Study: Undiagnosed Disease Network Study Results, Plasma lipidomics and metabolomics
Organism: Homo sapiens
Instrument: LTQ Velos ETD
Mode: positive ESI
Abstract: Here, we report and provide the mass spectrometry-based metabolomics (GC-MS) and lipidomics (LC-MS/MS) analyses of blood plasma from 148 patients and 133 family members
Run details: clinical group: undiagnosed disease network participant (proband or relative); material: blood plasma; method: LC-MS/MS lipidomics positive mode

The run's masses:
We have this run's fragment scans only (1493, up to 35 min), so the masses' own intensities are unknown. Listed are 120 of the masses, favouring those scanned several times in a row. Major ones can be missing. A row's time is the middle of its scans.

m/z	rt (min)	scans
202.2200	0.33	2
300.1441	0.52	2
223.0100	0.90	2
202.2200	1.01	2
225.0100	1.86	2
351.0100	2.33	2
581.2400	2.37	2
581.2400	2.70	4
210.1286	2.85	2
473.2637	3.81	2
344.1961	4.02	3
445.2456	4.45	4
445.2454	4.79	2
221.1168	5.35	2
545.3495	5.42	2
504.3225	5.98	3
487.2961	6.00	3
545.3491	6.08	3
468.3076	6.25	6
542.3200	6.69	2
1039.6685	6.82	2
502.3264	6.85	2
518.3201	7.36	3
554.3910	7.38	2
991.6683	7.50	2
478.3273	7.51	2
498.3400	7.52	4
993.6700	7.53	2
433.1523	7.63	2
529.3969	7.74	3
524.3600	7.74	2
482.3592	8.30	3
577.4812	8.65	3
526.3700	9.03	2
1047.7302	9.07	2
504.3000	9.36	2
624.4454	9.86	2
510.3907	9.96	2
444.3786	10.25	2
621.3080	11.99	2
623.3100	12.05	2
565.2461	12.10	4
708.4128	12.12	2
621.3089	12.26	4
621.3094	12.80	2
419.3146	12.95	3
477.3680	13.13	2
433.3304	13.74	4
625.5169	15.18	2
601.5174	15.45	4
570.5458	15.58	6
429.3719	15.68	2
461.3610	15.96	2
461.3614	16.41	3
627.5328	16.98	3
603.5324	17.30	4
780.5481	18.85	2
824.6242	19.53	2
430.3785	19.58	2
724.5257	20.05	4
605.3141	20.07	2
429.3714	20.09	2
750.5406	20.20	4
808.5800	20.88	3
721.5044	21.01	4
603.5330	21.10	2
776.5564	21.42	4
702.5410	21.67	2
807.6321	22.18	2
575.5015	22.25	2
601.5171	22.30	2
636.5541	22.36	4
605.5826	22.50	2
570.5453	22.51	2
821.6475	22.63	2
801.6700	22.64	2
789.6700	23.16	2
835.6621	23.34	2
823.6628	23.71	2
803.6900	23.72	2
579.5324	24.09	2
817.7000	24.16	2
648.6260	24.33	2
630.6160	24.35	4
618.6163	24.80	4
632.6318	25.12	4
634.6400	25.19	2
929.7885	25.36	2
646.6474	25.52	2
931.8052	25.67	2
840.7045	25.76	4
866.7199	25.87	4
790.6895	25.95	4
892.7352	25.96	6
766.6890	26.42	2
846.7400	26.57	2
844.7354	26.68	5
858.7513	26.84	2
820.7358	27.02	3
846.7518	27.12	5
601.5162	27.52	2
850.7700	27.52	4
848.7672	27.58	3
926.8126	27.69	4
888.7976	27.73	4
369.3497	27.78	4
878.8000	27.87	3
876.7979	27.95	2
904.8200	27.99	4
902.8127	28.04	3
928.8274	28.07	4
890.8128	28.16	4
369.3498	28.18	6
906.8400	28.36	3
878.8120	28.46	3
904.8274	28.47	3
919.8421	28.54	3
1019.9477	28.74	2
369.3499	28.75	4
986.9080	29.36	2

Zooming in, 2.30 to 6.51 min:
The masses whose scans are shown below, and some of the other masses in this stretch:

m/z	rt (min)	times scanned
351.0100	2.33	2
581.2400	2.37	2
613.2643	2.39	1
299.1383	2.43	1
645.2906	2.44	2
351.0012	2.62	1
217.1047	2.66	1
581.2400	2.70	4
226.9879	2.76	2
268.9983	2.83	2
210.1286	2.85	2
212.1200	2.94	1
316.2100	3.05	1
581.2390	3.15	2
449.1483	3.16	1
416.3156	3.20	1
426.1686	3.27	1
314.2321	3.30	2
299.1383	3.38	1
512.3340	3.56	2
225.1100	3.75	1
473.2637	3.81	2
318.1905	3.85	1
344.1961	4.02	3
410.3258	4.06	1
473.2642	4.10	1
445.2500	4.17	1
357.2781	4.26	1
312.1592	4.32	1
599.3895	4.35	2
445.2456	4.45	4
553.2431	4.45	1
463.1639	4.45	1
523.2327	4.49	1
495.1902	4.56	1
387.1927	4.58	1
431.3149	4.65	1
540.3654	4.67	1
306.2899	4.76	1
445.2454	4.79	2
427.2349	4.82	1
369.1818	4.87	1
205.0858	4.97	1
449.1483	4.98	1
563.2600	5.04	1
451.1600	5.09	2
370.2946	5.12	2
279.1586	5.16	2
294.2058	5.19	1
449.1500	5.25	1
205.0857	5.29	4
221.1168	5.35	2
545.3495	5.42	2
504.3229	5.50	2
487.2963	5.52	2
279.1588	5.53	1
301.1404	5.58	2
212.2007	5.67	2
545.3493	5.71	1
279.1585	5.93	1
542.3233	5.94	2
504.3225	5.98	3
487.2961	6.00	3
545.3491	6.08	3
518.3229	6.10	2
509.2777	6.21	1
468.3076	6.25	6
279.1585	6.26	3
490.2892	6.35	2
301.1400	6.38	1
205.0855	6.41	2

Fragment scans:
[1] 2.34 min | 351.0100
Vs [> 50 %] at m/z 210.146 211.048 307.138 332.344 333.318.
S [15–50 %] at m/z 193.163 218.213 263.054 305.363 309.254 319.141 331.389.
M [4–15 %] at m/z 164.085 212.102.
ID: Likely iron adduct ion: FeC12H16O7Na+. A better scan would help confirm this.

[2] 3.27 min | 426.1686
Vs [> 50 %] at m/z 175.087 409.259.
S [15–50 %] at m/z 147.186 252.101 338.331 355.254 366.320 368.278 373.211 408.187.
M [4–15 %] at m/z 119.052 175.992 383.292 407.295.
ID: Tentatively Domperidone, Oc1nc2ccccc2n1CCCN1CCC(n2c(O)nc3cc(Cl)ccc32)CC1 (C22H24ClN5O2, [M+H]+).

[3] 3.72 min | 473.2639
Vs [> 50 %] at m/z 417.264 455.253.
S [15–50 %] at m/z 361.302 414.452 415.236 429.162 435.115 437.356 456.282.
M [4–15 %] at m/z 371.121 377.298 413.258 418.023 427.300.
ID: Precursor loses H2O to 455.253. Ranked ion formulas (unconfirmed): C26H37N2O6+, score 0.56. The first would be C26H36N2O6 as [M+H]+. If C26H37N2O6+: fragments: 455.253 C26H35N2O5+, 417.264 C25H37O5+.

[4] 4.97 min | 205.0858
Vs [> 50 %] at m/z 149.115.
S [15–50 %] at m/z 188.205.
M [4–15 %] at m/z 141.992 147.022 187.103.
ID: Tentative composition C12H13O3+. A better scan would help confirm this. Much of the strong signal is not assigned to this ion.

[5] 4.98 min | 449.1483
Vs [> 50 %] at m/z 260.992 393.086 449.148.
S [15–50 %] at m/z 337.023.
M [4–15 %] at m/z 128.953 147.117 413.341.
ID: Precursor loses C4H8 to 393.086. Fragments with one fitting formula: 147.117 C11H15+.

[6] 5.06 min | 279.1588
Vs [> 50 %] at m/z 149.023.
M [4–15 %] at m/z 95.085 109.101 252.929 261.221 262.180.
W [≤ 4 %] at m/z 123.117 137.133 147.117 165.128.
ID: Ion C16H23O4+, likely [M+H]+ of C16H22O4; structure open. Class: Benzene and substituted derivatives.
Fragment ions: 95.085 C7H11+; 109.101 C8H13+; 149.023 C8H5O3+

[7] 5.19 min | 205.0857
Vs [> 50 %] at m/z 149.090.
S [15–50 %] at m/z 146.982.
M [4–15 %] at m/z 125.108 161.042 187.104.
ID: Tentative composition C12H13O3+. A better scan would help confirm this. Much of the strong signal is not assigned to this ion.

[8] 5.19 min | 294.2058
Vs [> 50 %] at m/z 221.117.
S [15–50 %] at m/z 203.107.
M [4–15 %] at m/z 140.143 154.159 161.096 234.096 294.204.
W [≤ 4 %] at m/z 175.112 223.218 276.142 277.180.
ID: Ion C17H28NO3+, likely [M+NH4]+ of C17H24O3; structure open.
Fragment ions: 154.159 C10H20N+; 161.096 C11H13O+; 221.117 C13H17O3+ (C4H11N lost); 294.204 C17H28NO3+ precursor

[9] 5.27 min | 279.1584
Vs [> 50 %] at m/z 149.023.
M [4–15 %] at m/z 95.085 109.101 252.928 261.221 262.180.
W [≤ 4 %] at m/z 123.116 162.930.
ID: Ion C16H23O4+, likely [M+H]+ of C16H22O4; structure open.
Fragment ions: 95.085 C7H11+; 109.101 C8H13+; 149.023 C8H5O3+

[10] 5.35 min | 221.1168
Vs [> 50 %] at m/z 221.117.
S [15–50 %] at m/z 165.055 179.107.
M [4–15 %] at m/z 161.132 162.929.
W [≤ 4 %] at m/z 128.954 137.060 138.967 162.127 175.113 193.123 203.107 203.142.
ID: Ion C13H17O3+, likely [M+H]+ of C13H16O3; structure open.
Fragment ions: 137.060 C8H9O2+ (C5H8O lost); 165.055 C9H9O3+ (C4H8 lost); 175.113 C12H15O+ (CH2O2 lost); 179.107 C11H15O2+ (C2H2O lost); 193.123 C12H17O2+ (CO lost); 203.107 C13H15O2+ (H2O lost); 221.117 C13H17O3+ precursor

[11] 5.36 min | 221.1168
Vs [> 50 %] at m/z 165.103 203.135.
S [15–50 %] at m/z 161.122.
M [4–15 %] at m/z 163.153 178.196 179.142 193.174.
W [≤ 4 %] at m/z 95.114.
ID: Ion formula C13H17O3+; adduct and structure open. A better scan would help confirm this. Much of the strong signal is not assigned to this ion.

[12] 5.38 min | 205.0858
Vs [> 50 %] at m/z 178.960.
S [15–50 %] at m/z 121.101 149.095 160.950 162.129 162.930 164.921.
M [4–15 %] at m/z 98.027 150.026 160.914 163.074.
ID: Reads as inorganic or metal-containing ion.

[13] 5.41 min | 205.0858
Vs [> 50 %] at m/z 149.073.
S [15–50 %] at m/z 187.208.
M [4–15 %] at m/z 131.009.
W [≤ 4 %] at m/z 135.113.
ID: Tentative composition C12H13O3+. A better scan would help confirm this. Much of the strong signal is not assigned to this ion.

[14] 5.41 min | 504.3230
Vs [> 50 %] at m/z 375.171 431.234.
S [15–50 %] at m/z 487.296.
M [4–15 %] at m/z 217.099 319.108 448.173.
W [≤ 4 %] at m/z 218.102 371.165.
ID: Tentative composition C29H47NO4P+.
Candidates for C29H43O4P [M+NH4]+, with the chance of each: CC(C)(C)c1cc2c(c(C(C)(C)C)c1)OP(=O)(O)Oc1c(cc(C(C)(C)C)cc1C(C)(C)C)C2: 0.47; not listed: 0.53
Fragment ions: 217.099 C10H18O3P+; 319.108 C17H20O4P+; 375.171 C21H28O4P+; 431.234 C25H36O4P+ (C4H11N lost); 487.296 C29H44O4P+ (NH3 lost)

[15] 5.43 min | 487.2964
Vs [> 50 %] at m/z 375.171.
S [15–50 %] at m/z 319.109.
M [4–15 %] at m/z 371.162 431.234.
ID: Tentatively CC(C)(C)c1cc2c(c(C(C)(C)C)c1)OP(=O)(O)Oc1c(cc(C(C)(C)C)cc1C(C)(C)C)C2 (C29H43O4P, [M+H]+). Class: Organic phosphoric acids and derivatives.
Candidates for C29H43O4P [M+H]+, with the chance of each: CC(C)(C)c1cc2c(c(C(C)(C)C)c1)OP(=O)(O)Oc1c(cc(C(C)(C)C)cc1C(C)(C)C)C2: 0.52; not listed: 0.48
Fragment ions: 319.109 C17H20O4P+; 375.171 C21H28O4P+; 431.234 C25H36O4P+ (C4H8 lost)

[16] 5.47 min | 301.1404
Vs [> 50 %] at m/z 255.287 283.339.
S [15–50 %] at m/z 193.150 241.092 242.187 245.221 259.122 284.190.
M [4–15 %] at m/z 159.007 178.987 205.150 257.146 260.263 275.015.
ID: Ion formula C16H22NaO4+; adduct and structure open. This ion alone may not settle the call. Much of the strong signal is not assigned to this ion.

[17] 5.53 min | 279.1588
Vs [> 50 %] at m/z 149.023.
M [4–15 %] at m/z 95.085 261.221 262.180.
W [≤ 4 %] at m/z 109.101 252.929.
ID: Tentatively Dibutyl phthalate, CCCCOC(=O)c1ccccc1C(=O)OCCCC or a related isomer (C16H22O4, [M+H]+). Class: Benzene and substituted derivatives.
Fragment ions: 95.085 C7H11+; 149.023 C8H5O3+

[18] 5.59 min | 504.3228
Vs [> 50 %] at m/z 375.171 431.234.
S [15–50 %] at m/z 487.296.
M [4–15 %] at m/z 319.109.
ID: Comes out with scan 15, and the two masses fit one molecule, C29H43O4P, as [M+H]+ there and [M+NH4]+ here. So this ion is probably C29H47NO4P+.
Candidates for C29H43O4P [M+NH4]+, with the chance of each: CC(C)(C)c1cc2c(c(C(C)(C)C)c1)OP(=O)(O)Oc1c(cc(C(C)(C)C)cc1C(C)(C)C)C2: 0.47; not listed: 0.53
Fragment ions: 319.109 C17H20O4P+; 375.171 C21H28O4P+; 431.234 C25H36O4P+ (C4H11N lost); 487.296 C29H44O4P+ (NH3 lost)

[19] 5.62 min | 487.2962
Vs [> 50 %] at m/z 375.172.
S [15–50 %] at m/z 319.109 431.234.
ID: Tentatively CC(C)(C)c1cc2c(c(C(C)(C)C)c1)OP(=O)(O)Oc1c(cc(C(C)(C)C)cc1C(C)(C)C)C2 (C29H43O4P, [M+H]+). Class: Organic phosphoric acids and derivatives.
Candidates for C29H43O4P [M+H]+, with the chance of each: CC(C)(C)c1cc2c(c(C(C)(C)C)c1)OP(=O)(O)Oc1c(cc(C(C)(C)C)cc1C(C)(C)C)C2: 0.52; not listed: 0.48
Fragment ions: 319.109 C17H20O4P+; 375.172 C21H28O4P+; 431.234 C25H36O4P+ (C4H8 lost)

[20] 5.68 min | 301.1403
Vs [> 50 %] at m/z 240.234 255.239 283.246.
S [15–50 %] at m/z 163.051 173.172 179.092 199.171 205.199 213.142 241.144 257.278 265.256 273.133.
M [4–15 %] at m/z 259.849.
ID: Ion formula C16H22NaO4+; adduct and structure open. This ion alone may not settle the call. Much of the strong signal is not assigned to this ion.

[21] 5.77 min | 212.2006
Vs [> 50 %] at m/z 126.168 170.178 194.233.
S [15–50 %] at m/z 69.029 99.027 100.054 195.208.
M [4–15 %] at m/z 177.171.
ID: Tentative composition C13H26NO+. A better scan would help confirm this. Much of the strong signal is not assigned to this ion.

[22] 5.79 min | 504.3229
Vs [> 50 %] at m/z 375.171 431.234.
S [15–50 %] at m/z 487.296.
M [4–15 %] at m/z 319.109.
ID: Tentative composition C29H47NO4P+.
Candidates for C29H43O4P [M+NH4]+, with the chance of each: CC(C)(C)c1cc2c(c(C(C)(C)C)c1)OP(=O)(O)Oc1c(cc(C(C)(C)C)cc1C(C)(C)C)C2: 0.47; not listed: 0.53
Fragment ions: 319.109 C17H20O4P+; 375.171 C21H28O4P+; 431.234 C25H36O4P+ (C4H11N lost); 487.296 C29H44O4P+ (NH3 lost)

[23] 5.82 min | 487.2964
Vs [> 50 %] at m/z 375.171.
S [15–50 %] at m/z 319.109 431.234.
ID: Tentatively CC(C)(C)c1cc2c(c(C(C)(C)C)c1)OP(=O)(O)Oc1c(cc(C(C)(C)C)cc1C(C)(C)C)C2 (C29H43O4P, [M+H]+).
Candidates for C29H43O4P [M+H]+, with the chance of each: CC(C)(C)c1cc2c(c(C(C)(C)C)c1)OP(=O)(O)Oc1c(cc(C(C)(C)C)cc1C(C)(C)C)C2: 0.53; CC(C)(C)c1ccc2c(C(C)(C)C)c1Cc1c(C(C)(C)C)ccc(c1C(C)(C)C)OP(=O)(O)O2: 0.04; COP1(=O)Oc2c(cc(C(C)(C)C)cc2C(C)(C)C)-c2cc(C(C)(C)C)cc(C(C)(C)C)c2O1: 0.04; CC(C)(C)c1cc2c(c(C(C)(C)C)c1)Cc1c(cc(C(C)(C)C)cc1C(C)(C)C)OP(=O)(O)O2: 0.04; not listed: 0.35
Fragment ions: 319.109 C17H20O4P+; 375.171 C21H28O4P+; 431.234 C25H36O4P+ (C4H8 lost)

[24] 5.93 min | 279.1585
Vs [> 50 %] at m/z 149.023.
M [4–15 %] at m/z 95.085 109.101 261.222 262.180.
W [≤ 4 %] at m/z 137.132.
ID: Tentatively Dibutyl phthalate, CCCCOC(=O)c1ccccc1C(=O)OCCCC or a related isomer (C16H22O4, [M+H]+). Class: Benzene and substituted derivatives.
Fragment ions: 95.085 C7H11+; 109.101 C8H13+; 149.023 C8H5O3+

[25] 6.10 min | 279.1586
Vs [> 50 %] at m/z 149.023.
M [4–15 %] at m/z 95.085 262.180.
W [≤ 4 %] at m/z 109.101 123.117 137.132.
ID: Tentatively Dibutyl phthalate, CCCCOC(=O)c1ccccc1C(=O)OCCCC or a related isomer (C16H22O4, [M+H]+). Class: Benzene and substituted derivatives.
Fragment ions: 95.085 C7H11+; 149.023 C8H5O3+

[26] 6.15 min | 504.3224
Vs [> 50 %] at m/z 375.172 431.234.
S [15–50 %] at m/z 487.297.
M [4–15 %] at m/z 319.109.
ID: This mass peaks at the same time as that of scan 23, and the two masses fit one molecule, C29H43O4P, as [M+H]+ there and [M+NH4]+ here. So this ion is probably C29H47NO4P+.
Candidates for C29H43O4P [M+NH4]+, with the chance of each: CC(C)(C)c1cc2c(c(C(C)(C)C)c1)OP(=O)(O)Oc1c(cc(C(C)(C)C)cc1C(C)(C)C)C2: 0.47; not listed: 0.53
Fragment ions: 319.109 C17H20O4P+; 375.172 C21H28O4P+; 431.234 C25H36O4P+ (C4H11N lost); 487.297 C29H44O4P+ (NH3 lost)

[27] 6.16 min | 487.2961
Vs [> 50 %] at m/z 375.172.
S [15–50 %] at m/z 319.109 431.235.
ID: Tentatively CC(C)(C)c1cc2c(c(C(C)(C)C)c1)OP(=O)(O)Oc1c(cc(C(C)(C)C)cc1C(C)(C)C)C2 (C29H43O4P, [M+H]+).
Candidates for C29H43O4P [M+H]+, with the chance of each: CC(C)(C)c1cc2c(c(C(C)(C)C)c1)OP(=O)(O)Oc1c(cc(C(C)(C)C)cc1C(C)(C)C)C2: 0.54; CC(C)(C)c1ccc2c(C(C)(C)C)c1Cc1c(C(C)(C)C)ccc(c1C(C)(C)C)OP(=O)(O)O2: 0.04; COP1(=O)Oc2c(cc(C(C)(C)C)cc2C(C)(C)C)-c2cc(C(C)(C)C)cc(C(C)(C)C)c2O1: 0.04; CC(C)(C)c1cc2c(c(C(C)(C)C)c1)Cc1c(cc(C(C)(C)C)cc1C(C)(C)C)OP(=O)(O)O2: 0.04; not listed: 0.34
Fragment ions: 319.109 C17H20O4P+; 375.172 C21H28O4P+; 431.235 C25H36O4P+ (C4H8 lost)

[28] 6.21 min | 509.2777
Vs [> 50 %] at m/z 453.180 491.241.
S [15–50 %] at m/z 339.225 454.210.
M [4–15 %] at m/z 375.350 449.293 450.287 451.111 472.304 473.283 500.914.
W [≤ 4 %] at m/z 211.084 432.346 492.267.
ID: Tentative composition C29H43NaO4P+. This ion alone may not settle the call.

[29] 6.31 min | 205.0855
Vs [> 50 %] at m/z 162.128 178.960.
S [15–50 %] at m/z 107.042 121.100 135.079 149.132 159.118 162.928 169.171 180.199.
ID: Tentative composition C12H13O3+. A better scan would help confirm this.

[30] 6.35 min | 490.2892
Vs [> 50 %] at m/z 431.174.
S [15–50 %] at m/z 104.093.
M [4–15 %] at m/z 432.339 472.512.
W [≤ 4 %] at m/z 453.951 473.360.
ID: Ion formula C22H46NNaO7P+; adduct and structure open. A better scan would help confirm this. Much of the strong signal is not assigned to this ion.

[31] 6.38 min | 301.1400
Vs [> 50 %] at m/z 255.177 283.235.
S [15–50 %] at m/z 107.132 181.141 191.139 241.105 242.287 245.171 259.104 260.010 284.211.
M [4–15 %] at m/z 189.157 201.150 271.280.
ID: Ion formula C16H22NaO4+; adduct and structure open. This ion alone may not settle the call. Much of the strong signal is not assigned to this ion.

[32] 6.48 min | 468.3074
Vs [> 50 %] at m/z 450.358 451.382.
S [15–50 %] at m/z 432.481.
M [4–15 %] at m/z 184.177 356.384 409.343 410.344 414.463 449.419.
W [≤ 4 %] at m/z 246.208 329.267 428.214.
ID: Tentative composition C22H47NO7P+. Much of the strong signal is not assigned to this ion.

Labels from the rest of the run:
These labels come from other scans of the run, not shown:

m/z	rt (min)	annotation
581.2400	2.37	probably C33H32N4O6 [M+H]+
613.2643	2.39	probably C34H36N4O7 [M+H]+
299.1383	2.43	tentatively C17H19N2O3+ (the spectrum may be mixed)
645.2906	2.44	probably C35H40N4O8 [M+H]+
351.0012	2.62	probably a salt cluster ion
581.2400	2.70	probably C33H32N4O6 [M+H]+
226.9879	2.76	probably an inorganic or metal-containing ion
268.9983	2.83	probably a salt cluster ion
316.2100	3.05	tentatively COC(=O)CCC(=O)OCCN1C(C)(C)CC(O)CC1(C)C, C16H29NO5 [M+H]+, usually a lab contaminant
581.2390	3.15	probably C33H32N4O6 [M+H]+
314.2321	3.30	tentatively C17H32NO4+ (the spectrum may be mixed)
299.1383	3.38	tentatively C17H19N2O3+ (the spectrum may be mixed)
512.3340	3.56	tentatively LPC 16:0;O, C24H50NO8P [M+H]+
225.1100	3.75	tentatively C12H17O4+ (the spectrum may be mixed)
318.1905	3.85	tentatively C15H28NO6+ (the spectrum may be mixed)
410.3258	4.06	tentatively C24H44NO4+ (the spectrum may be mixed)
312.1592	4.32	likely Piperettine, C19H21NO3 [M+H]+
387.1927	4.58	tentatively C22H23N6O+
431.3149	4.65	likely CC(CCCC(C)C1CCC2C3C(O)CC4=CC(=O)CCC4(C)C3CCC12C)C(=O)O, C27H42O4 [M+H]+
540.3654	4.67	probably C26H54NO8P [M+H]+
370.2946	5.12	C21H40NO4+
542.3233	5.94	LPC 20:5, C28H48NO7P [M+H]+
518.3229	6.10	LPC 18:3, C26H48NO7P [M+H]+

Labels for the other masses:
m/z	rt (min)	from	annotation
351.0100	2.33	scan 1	probably an iron adduct ion
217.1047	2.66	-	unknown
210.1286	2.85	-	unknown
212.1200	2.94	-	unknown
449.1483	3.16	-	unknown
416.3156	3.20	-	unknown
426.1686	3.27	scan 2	tentatively Domperidone, C22H24ClN5O2 [M+H]+
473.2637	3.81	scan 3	unknown
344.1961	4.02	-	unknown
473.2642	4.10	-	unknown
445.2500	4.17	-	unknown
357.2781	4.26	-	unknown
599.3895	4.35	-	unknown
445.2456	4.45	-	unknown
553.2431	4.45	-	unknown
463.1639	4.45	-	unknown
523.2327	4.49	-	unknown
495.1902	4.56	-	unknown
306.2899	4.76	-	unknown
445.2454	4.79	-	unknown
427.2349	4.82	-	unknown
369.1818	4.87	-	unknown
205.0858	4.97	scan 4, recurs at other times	tentatively C12H13O3+ (the spectrum may be mixed) (perhaps background, or a peak's tail)
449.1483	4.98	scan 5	unknown
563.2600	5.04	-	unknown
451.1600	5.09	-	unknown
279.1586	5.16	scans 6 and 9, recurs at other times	probably C16H22O4 [M+H]+ (perhaps background, or a peak's tail)
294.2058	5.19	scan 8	probably C17H24O3 [M+NH4]+
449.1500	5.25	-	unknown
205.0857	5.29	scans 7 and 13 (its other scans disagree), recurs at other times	tentatively C12H13O3+ (the spectrum may be mixed) (perhaps background, or a peak's tail)
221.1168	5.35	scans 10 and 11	probably C13H16O3 [M+H]+
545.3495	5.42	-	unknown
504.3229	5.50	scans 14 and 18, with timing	probably [M+NH4]+ of the molecule that gives 487.2963 (C29H43O4P), usually a lab contaminant
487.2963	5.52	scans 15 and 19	tentatively CC(C)(C)c1cc2c(c(C(C)(C)C)c1)OP(=O)(O)Oc1c(cc(C(C)(C)C)cc1C(C)(C)C)C2, C29H43O4P [M+H]+, usually a lab contaminant
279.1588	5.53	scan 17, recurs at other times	tentatively Dibutyl phthalate or an isomer, C16H22O4 [M+H]+, usually a lab contaminant (perhaps background, or a peak's tail)
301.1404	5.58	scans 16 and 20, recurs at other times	probably C16H22NaO4+ (the spectrum may be mixed) (perhaps background, or a peak's tail)
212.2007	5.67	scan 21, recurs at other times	tentatively C13H26NO+ (the spectrum may be mixed) (perhaps background, or a peak's tail)
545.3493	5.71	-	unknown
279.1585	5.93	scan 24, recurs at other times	tentatively Dibutyl phthalate or an isomer, C16H22O4 [M+H]+, usually a lab contaminant (perhaps background, or a peak's tail)
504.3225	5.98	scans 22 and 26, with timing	probably [M+NH4]+ of the molecule that gives 487.2961 (C29H43O4P), usually a lab contaminant
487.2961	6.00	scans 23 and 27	tentatively CC(C)(C)c1cc2c(c(C(C)(C)C)c1)OP(=O)(O)Oc1c(cc(C(C)(C)C)cc1C(C)(C)C)C2, C29H43O4P [M+H]+, usually a lab contaminant
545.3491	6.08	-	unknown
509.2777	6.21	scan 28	tentatively C29H43NaO4P+
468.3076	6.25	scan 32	tentatively C22H47NO7P+ (the spectrum may be mixed)
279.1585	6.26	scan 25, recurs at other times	tentatively Dibutyl phthalate or an isomer, C16H22O4 [M+H]+, usually a lab contaminant (perhaps background, or a peak's tail)
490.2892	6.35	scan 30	probably C22H46NNaO7P+ (the spectrum may be mixed)
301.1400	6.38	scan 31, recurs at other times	probably C16H22NaO4+ (the spectrum may be mixed) (perhaps background, or a peak's tail)
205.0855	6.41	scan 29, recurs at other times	tentatively C12H13O3+ (perhaps background, or a peak's tail)

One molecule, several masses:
- At 5.52 min, 2 masses probably come from one molecule, tentatively CC(C)(C)c1cc2c(c(C(C)(C)C)c1)OP(=O)(O)Oc1c(cc(C(C)(C)C)cc1C(C)(C)C)C2 (C29H43O4P), usually a lab contaminant: 487.2963 [M+H]+ and 504.3229 [M+NH4]+.
- At 6.00 min, 2 masses probably come from one molecule, tentatively CC(C)(C)c1cc2c(c(C(C)(C)C)c1)OP(=O)(O)Oc1c(cc(C(C)(C)C)cc1C(C)(C)C)C2 (C29H43O4P), usually a lab contaminant: 487.2961 [M+H]+ and 504.3225 [M+NH4]+.